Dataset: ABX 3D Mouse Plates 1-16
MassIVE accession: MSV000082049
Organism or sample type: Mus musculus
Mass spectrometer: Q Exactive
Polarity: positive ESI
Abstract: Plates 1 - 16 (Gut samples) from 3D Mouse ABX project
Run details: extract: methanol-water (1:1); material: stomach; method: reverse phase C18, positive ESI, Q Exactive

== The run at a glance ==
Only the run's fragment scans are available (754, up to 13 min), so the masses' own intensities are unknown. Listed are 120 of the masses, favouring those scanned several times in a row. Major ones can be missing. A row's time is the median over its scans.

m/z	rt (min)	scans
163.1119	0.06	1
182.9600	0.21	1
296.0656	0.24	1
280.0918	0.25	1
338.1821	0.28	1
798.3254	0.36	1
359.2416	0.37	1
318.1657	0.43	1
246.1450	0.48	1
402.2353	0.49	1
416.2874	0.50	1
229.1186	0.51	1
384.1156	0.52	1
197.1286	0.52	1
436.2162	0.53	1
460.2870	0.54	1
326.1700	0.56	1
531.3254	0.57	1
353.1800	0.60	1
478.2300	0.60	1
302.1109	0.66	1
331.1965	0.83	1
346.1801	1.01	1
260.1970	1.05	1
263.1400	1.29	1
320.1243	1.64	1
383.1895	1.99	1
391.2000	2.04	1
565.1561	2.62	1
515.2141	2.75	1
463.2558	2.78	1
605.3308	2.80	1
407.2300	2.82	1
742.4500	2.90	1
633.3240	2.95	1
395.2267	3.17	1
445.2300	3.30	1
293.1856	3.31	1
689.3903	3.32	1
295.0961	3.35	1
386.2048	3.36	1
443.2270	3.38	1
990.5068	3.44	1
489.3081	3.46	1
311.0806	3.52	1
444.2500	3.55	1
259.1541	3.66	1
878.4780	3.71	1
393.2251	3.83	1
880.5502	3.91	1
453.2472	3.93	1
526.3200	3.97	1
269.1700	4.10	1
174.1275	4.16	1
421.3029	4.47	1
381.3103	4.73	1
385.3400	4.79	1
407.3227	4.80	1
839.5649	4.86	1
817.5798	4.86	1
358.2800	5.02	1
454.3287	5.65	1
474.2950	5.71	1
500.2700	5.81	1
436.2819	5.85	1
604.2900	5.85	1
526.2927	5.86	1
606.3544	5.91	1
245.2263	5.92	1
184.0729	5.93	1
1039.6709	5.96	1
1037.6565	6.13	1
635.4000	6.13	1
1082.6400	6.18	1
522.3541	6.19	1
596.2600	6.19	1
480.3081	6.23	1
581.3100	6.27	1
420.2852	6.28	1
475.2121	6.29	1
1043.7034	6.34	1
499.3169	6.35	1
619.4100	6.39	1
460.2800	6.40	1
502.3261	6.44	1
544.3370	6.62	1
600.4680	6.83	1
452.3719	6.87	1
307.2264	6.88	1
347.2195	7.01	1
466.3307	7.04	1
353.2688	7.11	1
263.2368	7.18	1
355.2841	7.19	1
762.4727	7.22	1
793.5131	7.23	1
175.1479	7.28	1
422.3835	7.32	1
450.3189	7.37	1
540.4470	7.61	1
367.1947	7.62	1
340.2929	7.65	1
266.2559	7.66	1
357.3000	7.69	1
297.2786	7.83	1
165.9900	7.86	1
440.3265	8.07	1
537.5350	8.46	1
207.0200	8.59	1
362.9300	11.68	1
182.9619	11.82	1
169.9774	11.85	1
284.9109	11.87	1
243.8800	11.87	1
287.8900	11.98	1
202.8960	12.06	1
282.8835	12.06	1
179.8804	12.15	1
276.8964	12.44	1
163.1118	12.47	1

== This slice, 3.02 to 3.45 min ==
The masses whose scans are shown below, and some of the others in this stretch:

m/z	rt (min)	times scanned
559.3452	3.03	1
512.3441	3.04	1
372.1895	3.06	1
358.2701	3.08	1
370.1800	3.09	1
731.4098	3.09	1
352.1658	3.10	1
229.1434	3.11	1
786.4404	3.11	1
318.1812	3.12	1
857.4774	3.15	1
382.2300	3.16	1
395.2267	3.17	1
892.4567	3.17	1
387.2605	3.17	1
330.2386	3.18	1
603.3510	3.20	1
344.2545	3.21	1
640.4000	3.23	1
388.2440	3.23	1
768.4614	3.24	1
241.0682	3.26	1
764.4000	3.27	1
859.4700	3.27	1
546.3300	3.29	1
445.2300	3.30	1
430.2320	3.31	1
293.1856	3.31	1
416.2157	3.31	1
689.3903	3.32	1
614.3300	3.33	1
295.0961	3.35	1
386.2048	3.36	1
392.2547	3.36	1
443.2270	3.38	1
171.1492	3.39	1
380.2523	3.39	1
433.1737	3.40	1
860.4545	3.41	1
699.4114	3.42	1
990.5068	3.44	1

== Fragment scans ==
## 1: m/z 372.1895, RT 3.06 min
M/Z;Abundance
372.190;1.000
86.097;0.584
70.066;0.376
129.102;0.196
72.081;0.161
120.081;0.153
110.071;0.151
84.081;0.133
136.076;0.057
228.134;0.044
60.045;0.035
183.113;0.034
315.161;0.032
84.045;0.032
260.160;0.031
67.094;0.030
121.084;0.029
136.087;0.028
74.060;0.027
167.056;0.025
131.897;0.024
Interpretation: [M+Na]+ of C18H27N3O4; a weak lead is Ala-Leu-Phe, CC(C)CC(NC(=O)C(C)N)C(=O)NC(Cc1ccccc1)C(=O)O or something close to it. This ion alone may not settle the call.
Peak formulas, by exact mass: 372.190 C18H27N3NaO4+ (precursor); 260.160 C11H22N3O4+; 183.113 C9H15N2O2+; 136.087 C7H10N3+; 136.076 C8H10NO+; 129.102 C6H13N2O+; 120.081 C8H10N+; 110.071 C5H8N3+; 86.097 C5H12N+; 84.081 C5H10N+; 84.045 C4H6NO+; 74.060 C3H8NO+; 72.081 C4H10N+; 70.066 C4H8N+; 60.045 C2H6NO+

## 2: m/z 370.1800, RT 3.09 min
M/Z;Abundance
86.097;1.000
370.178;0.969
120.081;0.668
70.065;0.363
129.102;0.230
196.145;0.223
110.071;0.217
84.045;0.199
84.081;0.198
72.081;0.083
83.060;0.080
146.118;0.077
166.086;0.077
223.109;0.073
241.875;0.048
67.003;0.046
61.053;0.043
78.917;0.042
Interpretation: By mass alone: 146.118 C7H16NO2+, 129.102 C6H13N2O+, 120.081 C8H10N+, 110.071 C5H8N3+, 86.097 C5H12N+, 84.081 C5H10N+, 84.045 C4H6NO+, 83.060 C4H7N2+, 72.081 C4H10N+, 70.065 C4H8N+. Often a marker: 120.081 (phenylalanine immonium), 110.071 (histidine immonium), 86.097 (leucine or isoleucine immonium); isomers are possible. Formula candidates: C17H28N3O4S+, score 0.17.

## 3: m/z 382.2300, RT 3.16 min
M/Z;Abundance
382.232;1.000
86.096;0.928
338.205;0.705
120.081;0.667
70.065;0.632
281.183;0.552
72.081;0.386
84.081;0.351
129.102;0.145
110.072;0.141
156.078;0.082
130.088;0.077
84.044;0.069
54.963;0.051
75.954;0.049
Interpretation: Likely formula C17H33N3O5 ([M+Na]+, ion C17H33N3NaO5+).
Peak formulas, by exact mass: 382.232 C17H33N3NaO5+ (precursor); 338.205 C15H29N3NaO4+ (loss of C2H4O); 281.183 C13H26N2NaO3+; 129.102 C6H13N2O+; 120.081 C8H10N+; 110.072 C5H8N3+; 86.096 C5H12N+; 84.081 C5H10N+; 84.044 C4H6NO+; 72.081 C4H10N+; 70.065 C4H8N+

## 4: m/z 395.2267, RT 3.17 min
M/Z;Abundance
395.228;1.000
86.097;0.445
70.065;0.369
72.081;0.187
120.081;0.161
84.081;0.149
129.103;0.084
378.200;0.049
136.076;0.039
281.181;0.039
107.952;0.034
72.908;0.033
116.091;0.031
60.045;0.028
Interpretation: Mass differences fit NH3 to 378.200. By mass alone: 129.103 C6H13N2O+, 120.081 C8H10N+, 86.097 C5H12N+, 84.081 C5H10N+, 72.081 C4H10N+, 70.065 C4H8N+, 60.045 C2H6NO+. Often a marker: 120.081 (phenylalanine immonium), 86.097 (leucine or isoleucine immonium), 84.081 (lysine or pipecolate immonium); isomers are possible. Formula candidates: C17H32N4NaO5+, score 0.28.

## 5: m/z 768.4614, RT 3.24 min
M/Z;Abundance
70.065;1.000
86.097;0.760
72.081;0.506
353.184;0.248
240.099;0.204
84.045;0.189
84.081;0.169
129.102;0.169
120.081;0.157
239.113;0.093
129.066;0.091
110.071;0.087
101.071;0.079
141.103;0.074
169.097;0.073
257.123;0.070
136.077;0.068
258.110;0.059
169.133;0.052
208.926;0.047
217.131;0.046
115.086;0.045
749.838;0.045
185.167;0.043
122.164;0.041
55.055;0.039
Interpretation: By mass alone: 169.097 C8H13N2O2+, 141.103 C7H13N2O+, 129.102 C6H13N2O+, 129.066 C5H9N2O2+, 120.081 C8H10N+, 110.071 C5H8N3+, 101.071 C4H9N2O+, 86.097 C5H12N+, 84.081 C5H10N+, 84.045 C4H6NO+, 72.081 C4H10N+, 70.065 C4H8N+. Often a marker: 120.081 (phenylalanine immonium), 86.097 (leucine or isoleucine immonium), 84.081 (lysine or pipecolate immonium); isomers are possible.

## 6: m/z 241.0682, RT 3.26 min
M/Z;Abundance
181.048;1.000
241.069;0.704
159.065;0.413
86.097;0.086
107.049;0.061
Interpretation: Likely triacetin, CC(=O)OCC(COC(C)=O)OC(C)=O or a close isomer (C9H14O6, [M+Na]+).
Peak formulas, by exact mass: 241.069 C9H14NaO6+ (precursor); 181.048 C7H10NaO4+ (loss of C2H4O2); 159.065 C7H11O4+ (loss of C2H3NaO2); 107.049 C7H7O+
Possible structures for C9H14O6 [M+Na]+ (probability): triacetin, CC(=O)OCC(COC(C)=O)OC(C)=O (0.44); dimethyl 3-acetyloxypentanedioate, COC(=O)CC(CC(=O)OC)OC(C)=O (0.06); something else (0.50)

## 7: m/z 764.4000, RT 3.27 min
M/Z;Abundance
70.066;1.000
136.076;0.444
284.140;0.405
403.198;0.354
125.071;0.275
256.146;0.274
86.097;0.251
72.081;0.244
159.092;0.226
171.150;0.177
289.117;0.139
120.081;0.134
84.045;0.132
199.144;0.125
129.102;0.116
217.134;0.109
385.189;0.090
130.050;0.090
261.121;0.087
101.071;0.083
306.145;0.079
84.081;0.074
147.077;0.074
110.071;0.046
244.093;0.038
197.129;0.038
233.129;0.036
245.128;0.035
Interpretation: Likely CC(C)C(N)C(=O)NC(C(=O)NC(Cc1ccc(O)cc1)C(=O)N1CCCC1C(=O)NC(Cc1c[nH]c2ccccc12)C(=O)NC(C(=O)O)C(C)O)C(C)C or a close isomer (C39H53N7O9, [M+H]+). Likely class: Polypeptides.
Peak formulas, by exact mass: 403.198 C20H27N4O5+; 306.145 C15H20N3O4+; 289.117 C13H15N5O3+•; 284.140 C16H18N3O2+; 217.134 C13H17N2O+; 199.144 C10H19N2O2+; 171.150 C9H19N2O+; 159.092 C10H11N2+; 147.077 C5H11N2O3+; 136.076 C8H10NO+; 130.050 C5H8NO3+; 129.102 C6H13N2O+; 125.071 C6H9N2O+; 120.081 C8H10N+; 110.071 C5H8N3+; 101.071 C4H9N2O+; 86.097 C5H12N+; 84.081 C5H10N+; 84.045 C4H6NO+; 72.081 C4H10N+; 70.066 C4H8N+

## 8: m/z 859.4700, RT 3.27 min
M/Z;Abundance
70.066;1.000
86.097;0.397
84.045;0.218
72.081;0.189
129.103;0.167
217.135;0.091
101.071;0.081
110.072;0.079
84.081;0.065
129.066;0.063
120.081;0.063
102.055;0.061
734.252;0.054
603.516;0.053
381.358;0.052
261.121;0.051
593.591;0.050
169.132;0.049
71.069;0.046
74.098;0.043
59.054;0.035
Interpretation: Likely formula C40H62N10O11 ([M+H]+, ion C40H63N10O11+).
Peak formulas, by exact mass: 381.358 C22H45N4O+; 261.121 C10H13N8O+; 217.135 C13H17N2O+; 129.103 C6H13N2O+; 129.066 C5H9N2O2+; 120.081 C8H10N+; 110.072 C5H8N3+; 102.055 C4H8NO2+; 101.071 C4H9N2O+; 86.097 C5H12N+; 84.081 C5H10N+; 84.045 C4H6NO+; 72.081 C4H10N+; 70.066 C4H8N+

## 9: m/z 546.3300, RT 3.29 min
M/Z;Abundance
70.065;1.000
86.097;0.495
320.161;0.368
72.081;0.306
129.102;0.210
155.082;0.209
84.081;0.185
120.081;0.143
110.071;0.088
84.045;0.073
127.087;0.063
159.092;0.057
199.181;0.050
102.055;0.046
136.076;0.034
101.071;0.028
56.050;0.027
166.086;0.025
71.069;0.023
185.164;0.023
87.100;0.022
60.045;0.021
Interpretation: Likely formula C28H43N5O6 ([M+H]+, ion C28H44N5O6+).
Peak formulas, by exact mass: 320.161 C16H22N3O4+; 199.181 C11H23N2O+; 159.092 C10H11N2+; 155.082 C7H11N2O2+; 129.102 C6H13N2O+; 127.087 C6H11N2O+; 120.081 C8H10N+; 110.071 C5H8N3+; 102.055 C4H8NO2+; 86.097 C5H12N+; 84.081 C5H10N+; 84.045 C4H6NO+; 72.081 C4H10N+; 70.065 C4H8N+

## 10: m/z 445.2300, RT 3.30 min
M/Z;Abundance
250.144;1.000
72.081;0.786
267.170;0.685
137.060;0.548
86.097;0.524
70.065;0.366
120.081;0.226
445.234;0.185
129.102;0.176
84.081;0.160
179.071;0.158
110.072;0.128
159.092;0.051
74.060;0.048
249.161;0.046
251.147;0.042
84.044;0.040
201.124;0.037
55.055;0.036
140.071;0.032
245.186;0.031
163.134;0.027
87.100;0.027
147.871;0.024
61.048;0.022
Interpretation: By mass alone: 159.092 C10H11N2+, 129.102 C6H13N2O+, 120.081 C8H10N+, 110.072 C5H8N3+, 86.097 C5H12N+, 84.081 C5H10N+, 72.081 C4H10N+, 70.065 C4H8N+. Often a marker: 120.081 (phenylalanine immonium), 86.097 (leucine or isoleucine immonium), 84.081 (lysine or pipecolate immonium); isomers are possible. Formula candidates: C19H33N4O8+, score 0.11.

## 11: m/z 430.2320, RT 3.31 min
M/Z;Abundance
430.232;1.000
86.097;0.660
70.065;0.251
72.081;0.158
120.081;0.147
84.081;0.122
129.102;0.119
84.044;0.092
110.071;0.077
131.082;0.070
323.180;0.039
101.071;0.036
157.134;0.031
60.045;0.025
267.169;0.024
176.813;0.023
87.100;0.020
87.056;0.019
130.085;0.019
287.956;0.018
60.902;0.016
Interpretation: By mass alone: 131.082 C5H11N2O2+, 129.102 C6H13N2O+, 120.081 C8H10N+, 110.071 C5H8N3+, 101.071 C4H9N2O+, 86.097 C5H12N+, 84.081 C5H10N+, 84.044 C4H6NO+, 72.081 C4H10N+, 70.065 C4H8N+. Often a marker: 120.081 (phenylalanine immonium), 86.097 (leucine or isoleucine immonium), 84.081 (lysine or pipecolate immonium); isomers are possible.

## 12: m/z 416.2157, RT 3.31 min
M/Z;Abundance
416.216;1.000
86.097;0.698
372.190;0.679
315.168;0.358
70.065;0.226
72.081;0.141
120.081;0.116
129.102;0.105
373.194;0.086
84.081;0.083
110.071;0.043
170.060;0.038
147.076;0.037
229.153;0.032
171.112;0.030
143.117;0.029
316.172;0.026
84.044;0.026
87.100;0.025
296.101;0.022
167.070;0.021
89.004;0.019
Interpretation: Likely formula C20H31N3O5 ([M+Na]+, ion C20H31N3NaO5+). This ion alone may not settle the call.
Peak formulas, by exact mass: 416.216 C20H31N3NaO5+ (precursor); 372.190 C18H27N3NaO4+ (loss of C2H4O); 315.168 C16H24N2NaO3+; 229.153 C9H22N2NaO3+; 170.060 C11H8NO+; 147.076 C5H11N2O3+; 143.117 C7H15N2O+; 129.102 C6H13N2O+; 120.081 C8H10N+; 110.071 C5H8N3+; 86.097 C5H12N+; 84.081 C5H10N+; 72.081 C4H10N+; 70.065 C4H8N+

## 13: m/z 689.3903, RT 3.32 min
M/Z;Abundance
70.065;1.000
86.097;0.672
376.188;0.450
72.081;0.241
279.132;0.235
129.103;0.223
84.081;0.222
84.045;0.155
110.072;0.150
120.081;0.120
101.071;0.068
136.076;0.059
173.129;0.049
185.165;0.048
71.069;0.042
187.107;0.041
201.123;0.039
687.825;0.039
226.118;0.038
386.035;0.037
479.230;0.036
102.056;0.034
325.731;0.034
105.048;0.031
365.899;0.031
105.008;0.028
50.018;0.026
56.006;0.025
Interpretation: By mass alone: 136.076 C8H10NO+, 129.103 C6H13N2O+, 120.081 C8H10N+, 110.072 C5H8N3+, 101.071 C4H9N2O+, 86.097 C5H12N+, 84.081 C5H10N+, 84.045 C4H6NO+, 72.081 C4H10N+, 70.065 C4H8N+. Often a marker: 86.097 (leucine or isoleucine immonium), 84.081 (lysine or pipecolate immonium), 84.045 (glutamate or glutamine fragment); isomers are possible.

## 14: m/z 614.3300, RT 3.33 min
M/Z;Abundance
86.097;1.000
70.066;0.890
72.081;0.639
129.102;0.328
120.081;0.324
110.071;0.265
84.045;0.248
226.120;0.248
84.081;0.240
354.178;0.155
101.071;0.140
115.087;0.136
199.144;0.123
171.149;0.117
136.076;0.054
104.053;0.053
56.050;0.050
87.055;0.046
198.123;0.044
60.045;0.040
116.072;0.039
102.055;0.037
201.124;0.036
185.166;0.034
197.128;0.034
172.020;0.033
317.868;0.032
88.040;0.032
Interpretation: By mass alone: 171.149 C9H19N2O+, 136.076 C8H10NO+, 129.102 C6H13N2O+, 120.081 C8H10N+, 115.087 C5H11N2O+, 110.071 C5H8N3+, 101.071 C4H9N2O+, 86.097 C5H12N+, 84.081 C5H10N+, 84.045 C4H6NO+, 72.081 C4H10N+, 70.066 C4H8N+. Often a marker: 120.081 (phenylalanine immonium), 110.071 (histidine immonium), 86.097 (leucine or isoleucine immonium); isomers are possible.

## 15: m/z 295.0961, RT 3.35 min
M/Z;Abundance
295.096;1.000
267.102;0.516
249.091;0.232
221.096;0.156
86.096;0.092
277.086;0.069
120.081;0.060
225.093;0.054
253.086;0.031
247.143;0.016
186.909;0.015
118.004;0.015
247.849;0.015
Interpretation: Mass differences fit H2O to 277.086, CO to 267.102, CH2O2 to 249.091, C2H2O3 to 221.096. By mass alone: 120.081 C8H10N+, 86.096 C5H12N+. Often a marker: 86.096 (leucine or isoleucine immonium); isomers are possible. Formula candidates: C10H19N2O6S+, score 0.33.

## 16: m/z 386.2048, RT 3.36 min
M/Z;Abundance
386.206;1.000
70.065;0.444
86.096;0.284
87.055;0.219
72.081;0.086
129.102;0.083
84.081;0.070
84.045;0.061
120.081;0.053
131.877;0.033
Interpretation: Best ion formula, uncertain: C19H29N3NaO4+. This ion alone may not settle the call.
Peak formulas, by exact mass: 386.206 C19H29N3NaO4+ (precursor); 129.102 C6H13N2O+; 120.081 C8H10N+; 87.055 C3H7N2O+; 86.096 C5H12N+; 84.081 C5H10N+; 84.045 C4H6NO+; 72.081 C4H10N+; 70.065 C4H8N+

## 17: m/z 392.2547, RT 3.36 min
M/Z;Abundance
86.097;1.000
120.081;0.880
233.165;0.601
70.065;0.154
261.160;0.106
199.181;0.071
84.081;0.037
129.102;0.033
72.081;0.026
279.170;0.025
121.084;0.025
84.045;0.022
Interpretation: Likely formula C21H33N3O4 ([M+H]+, ion C21H34N3O4+).
Peak formulas, by exact mass: 261.160 C15H21N2O2+; 233.165 C14H21N2O+; 199.181 C11H23N2O+; 120.081 C8H10N+; 86.097 C5H12N+; 70.065 C4H8N+
Possible structures for C21H33N3O4 [M+H]+ (probability): Ile-Phe-Ile, CCC(C)C(N)C(=O)NC(Cc1ccccc1)C(=O)NC(C(=O)O)C(C)CC (0.09); Leu-Phe-Ile, CCC(C)C(NC(=O)C(Cc1ccccc1)NC(=O)C(N)CC(C)C)C(=O)O (0.07); Leu-Phe-Leu, CC(C)CC(N)C(=O)NC(Cc1ccccc1)C(=O)NC(CC(C)C)C(=O)O (0.05); Ile-Phe-Leu, CCC(C)C(N)C(=O)NC(Cc1ccccc1)C(=O)NC(CC(C)C)C(=O)O (0.03); something else (0.76)

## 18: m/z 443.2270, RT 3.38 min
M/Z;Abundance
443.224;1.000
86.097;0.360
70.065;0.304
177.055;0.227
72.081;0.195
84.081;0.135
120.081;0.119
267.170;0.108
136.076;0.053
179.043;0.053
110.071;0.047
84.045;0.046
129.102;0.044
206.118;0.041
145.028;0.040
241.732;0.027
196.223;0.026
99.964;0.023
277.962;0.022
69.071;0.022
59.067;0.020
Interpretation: By mass alone: 136.076 C8H10NO+, 129.102 C6H13N2O+, 120.081 C8H10N+, 110.071 C5H8N3+, 86.097 C5H12N+, 84.081 C5H10N+, 84.045 C4H6NO+, 72.081 C4H10N+, 70.065 C4H8N+. Often a marker: 120.081 (phenylalanine immonium), 86.097 (leucine or isoleucine immonium), 84.081 (lysine or pipecolate immonium); isomers are possible.

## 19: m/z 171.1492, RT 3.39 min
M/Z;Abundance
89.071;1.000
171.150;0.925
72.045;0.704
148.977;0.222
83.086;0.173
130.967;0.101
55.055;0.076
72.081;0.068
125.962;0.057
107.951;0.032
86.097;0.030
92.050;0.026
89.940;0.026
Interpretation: Tentatively 3-Cyclohexyl-1,1-dimethylurea, CN(C)C(=O)NC1CCCCC1 (C9H18N2O, [M+H]+).
Peak formulas, by exact mass: 171.150 C9H19N2O+ (precursor); 89.071 C3H9N2O+ (loss of C6H10); 83.086 C6H11+ (loss of C3H8N2O); 72.081 C4H10N+ (loss of C5H9NO); 72.045 C3H6NO+ (loss of C6H13N); 55.055 C4H7+
Possible structures for C9H18N2O [M+H]+ (probability): 3-Cyclohexyl-1,1-dimethylurea, CN(C)C(=O)NC1CCCCC1 (0.57); something else (0.43)

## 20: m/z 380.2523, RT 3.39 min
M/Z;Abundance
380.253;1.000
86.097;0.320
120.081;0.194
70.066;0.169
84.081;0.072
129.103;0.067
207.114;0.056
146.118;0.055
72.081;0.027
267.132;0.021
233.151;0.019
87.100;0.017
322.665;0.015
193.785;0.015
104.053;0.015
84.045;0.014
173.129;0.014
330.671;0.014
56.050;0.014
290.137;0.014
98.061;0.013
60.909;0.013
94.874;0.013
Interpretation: Likely formula C18H35N3O4 ([M+Na]+, ion C18H35N3NaO4+). This scan alone may not settle the call.
Peak formulas, by exact mass: 380.253 C18H35N3NaO4+ (precursor); 267.132 C11H20N2NaO4+; 233.151 C13H22NaO2+; 207.114 C11H15N2O2+; 146.118 C7H16NO2+; 129.103 C6H13N2O+; 120.081 C8H10N+; 98.061 C5H8NO+; 86.097 C5H12N+; 84.081 C5H10N+; 84.045 C4H6NO+; 72.081 C4H10N+; 70.066 C4H8N+; 56.050 C3H6N+

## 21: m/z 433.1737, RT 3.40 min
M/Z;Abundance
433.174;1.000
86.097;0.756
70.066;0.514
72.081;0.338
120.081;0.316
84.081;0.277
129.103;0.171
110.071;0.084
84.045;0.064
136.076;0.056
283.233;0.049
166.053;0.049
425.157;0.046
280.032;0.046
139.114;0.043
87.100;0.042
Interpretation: Best ion formula, uncertain: C23H26N2NaO5+.
Peak formulas, by exact mass: 433.174 C23H26N2NaO5+ (precursor); 136.076 C8H10NO+; 129.103 C6H13N2O+; 120.081 C8H10N+; 86.097 C5H12N+; 84.081 C5H10N+; 84.045 C4H6NO+; 72.081 C4H10N+; 70.066 C4H8N+

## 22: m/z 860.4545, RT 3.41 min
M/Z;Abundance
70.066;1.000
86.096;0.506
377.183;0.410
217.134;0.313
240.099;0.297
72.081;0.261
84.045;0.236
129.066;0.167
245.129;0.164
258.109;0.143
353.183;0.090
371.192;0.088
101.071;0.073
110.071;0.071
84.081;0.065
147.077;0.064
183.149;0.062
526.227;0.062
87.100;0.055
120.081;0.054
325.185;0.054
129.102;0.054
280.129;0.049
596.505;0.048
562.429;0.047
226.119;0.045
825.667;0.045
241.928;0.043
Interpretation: Likely formula C40H61N9O12 ([M+H]+, ion C40H62N9O12+).
Peak formulas, by exact mass: 325.185 C14H29O8+; 280.129 C13H18N3O4+; 258.109 C10H16N3O5+; 245.129 C14H17N2O2+; 240.099 C11H10N7+; 226.119 C10H16N3O3+; 217.134 C13H17N2O+; 183.149 C10H19N2O+; 147.077 C5H11N2O3+; 129.102 C6H13N2O+; 129.066 C5H9N2O2+; 120.081 C8H10N+; 110.071 C5H8N3+; 101.071 C4H9N2O+; 86.096 C5H12N+; 84.081 C5H10N+; 84.045 C4H6NO+; 72.081 C4H10N+; 70.066 C4H8N+

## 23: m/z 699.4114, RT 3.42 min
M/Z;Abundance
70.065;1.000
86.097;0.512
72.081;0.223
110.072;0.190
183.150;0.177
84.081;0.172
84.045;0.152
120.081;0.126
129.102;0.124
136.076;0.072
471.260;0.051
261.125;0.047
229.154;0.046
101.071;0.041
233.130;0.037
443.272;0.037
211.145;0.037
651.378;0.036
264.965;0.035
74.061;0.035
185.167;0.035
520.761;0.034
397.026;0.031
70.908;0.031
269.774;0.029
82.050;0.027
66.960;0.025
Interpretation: By mass alone: 136.076 C8H10NO+, 129.102 C6H13N2O+, 120.081 C8H10N+, 110.072 C5H8N3+, 86.097 C5H12N+, 84.081 C5H10N+, 84.045 C4H6NO+, 72.081 C4H10N+, 70.065 C4H8N+. Often a marker: 110.072 (histidine immonium), 86.097 (leucine or isoleucine immonium), 84.081 (lysine or pipecolate immonium); isomers are possible.

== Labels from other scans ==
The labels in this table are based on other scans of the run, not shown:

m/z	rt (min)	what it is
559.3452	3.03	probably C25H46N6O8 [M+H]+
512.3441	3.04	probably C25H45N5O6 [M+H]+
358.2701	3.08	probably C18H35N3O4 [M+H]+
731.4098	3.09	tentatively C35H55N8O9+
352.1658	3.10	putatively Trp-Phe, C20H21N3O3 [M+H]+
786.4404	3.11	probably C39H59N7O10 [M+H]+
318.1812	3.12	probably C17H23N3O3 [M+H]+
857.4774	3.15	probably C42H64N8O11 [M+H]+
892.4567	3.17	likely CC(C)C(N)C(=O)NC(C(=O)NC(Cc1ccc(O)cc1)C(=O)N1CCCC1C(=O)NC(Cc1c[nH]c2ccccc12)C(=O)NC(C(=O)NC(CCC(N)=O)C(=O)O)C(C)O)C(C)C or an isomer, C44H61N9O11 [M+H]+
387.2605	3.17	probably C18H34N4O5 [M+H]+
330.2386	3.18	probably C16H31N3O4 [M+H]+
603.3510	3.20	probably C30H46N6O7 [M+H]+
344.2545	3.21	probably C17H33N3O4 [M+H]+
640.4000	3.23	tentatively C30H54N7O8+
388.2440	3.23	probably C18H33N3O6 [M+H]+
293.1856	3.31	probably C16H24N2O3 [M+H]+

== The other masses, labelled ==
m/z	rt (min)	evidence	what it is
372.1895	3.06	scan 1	tentatively Ala-Leu-Phe or an isomer, C18H27N3O4 [M+Na]+
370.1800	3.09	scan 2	unassigned
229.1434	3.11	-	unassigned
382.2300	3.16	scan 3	probably C17H33N3O5 [M+Na]+
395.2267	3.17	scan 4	unassigned
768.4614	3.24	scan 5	unassigned
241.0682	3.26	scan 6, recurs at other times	likely triacetin or an isomer, C9H14O6 [M+Na]+ (perhaps background, or a peak's tail)
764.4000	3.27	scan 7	likely CC(C)C(N)C(=O)NC(C(=O)NC(Cc1ccc(O)cc1)C(=O)N1CCCC1C(=O)NC(Cc1c[nH]c2ccccc12)C(=O)NC(C(=O)O)C(C)O)C(C)C or an isomer, C39H53N7O9 [M+H]+
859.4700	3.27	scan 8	probably C40H62N10O11 [M+H]+
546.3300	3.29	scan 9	probably C28H43N5O6 [M+H]+
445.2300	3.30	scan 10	unassigned
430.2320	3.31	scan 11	unassigned
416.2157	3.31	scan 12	probably C20H31N3O5 [M+Na]+
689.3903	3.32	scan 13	unassigned
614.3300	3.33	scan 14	unassigned
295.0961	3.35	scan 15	unassigned
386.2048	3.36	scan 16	tentatively C19H29N3NaO4+
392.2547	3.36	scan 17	probably C21H33N3O4 [M+H]+
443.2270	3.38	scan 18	unassigned
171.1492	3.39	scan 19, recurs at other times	tentatively 3-Cyclohexyl-1,1-dimethylurea, C9H18N2O [M+H]+ (perhaps background, or a peak's tail)
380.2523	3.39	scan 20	probably C18H35N3O4 [M+Na]+
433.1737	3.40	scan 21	tentatively C23H26N2NaO5+
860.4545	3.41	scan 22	probably C40H61N9O12 [M+H]+
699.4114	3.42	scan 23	unassigned
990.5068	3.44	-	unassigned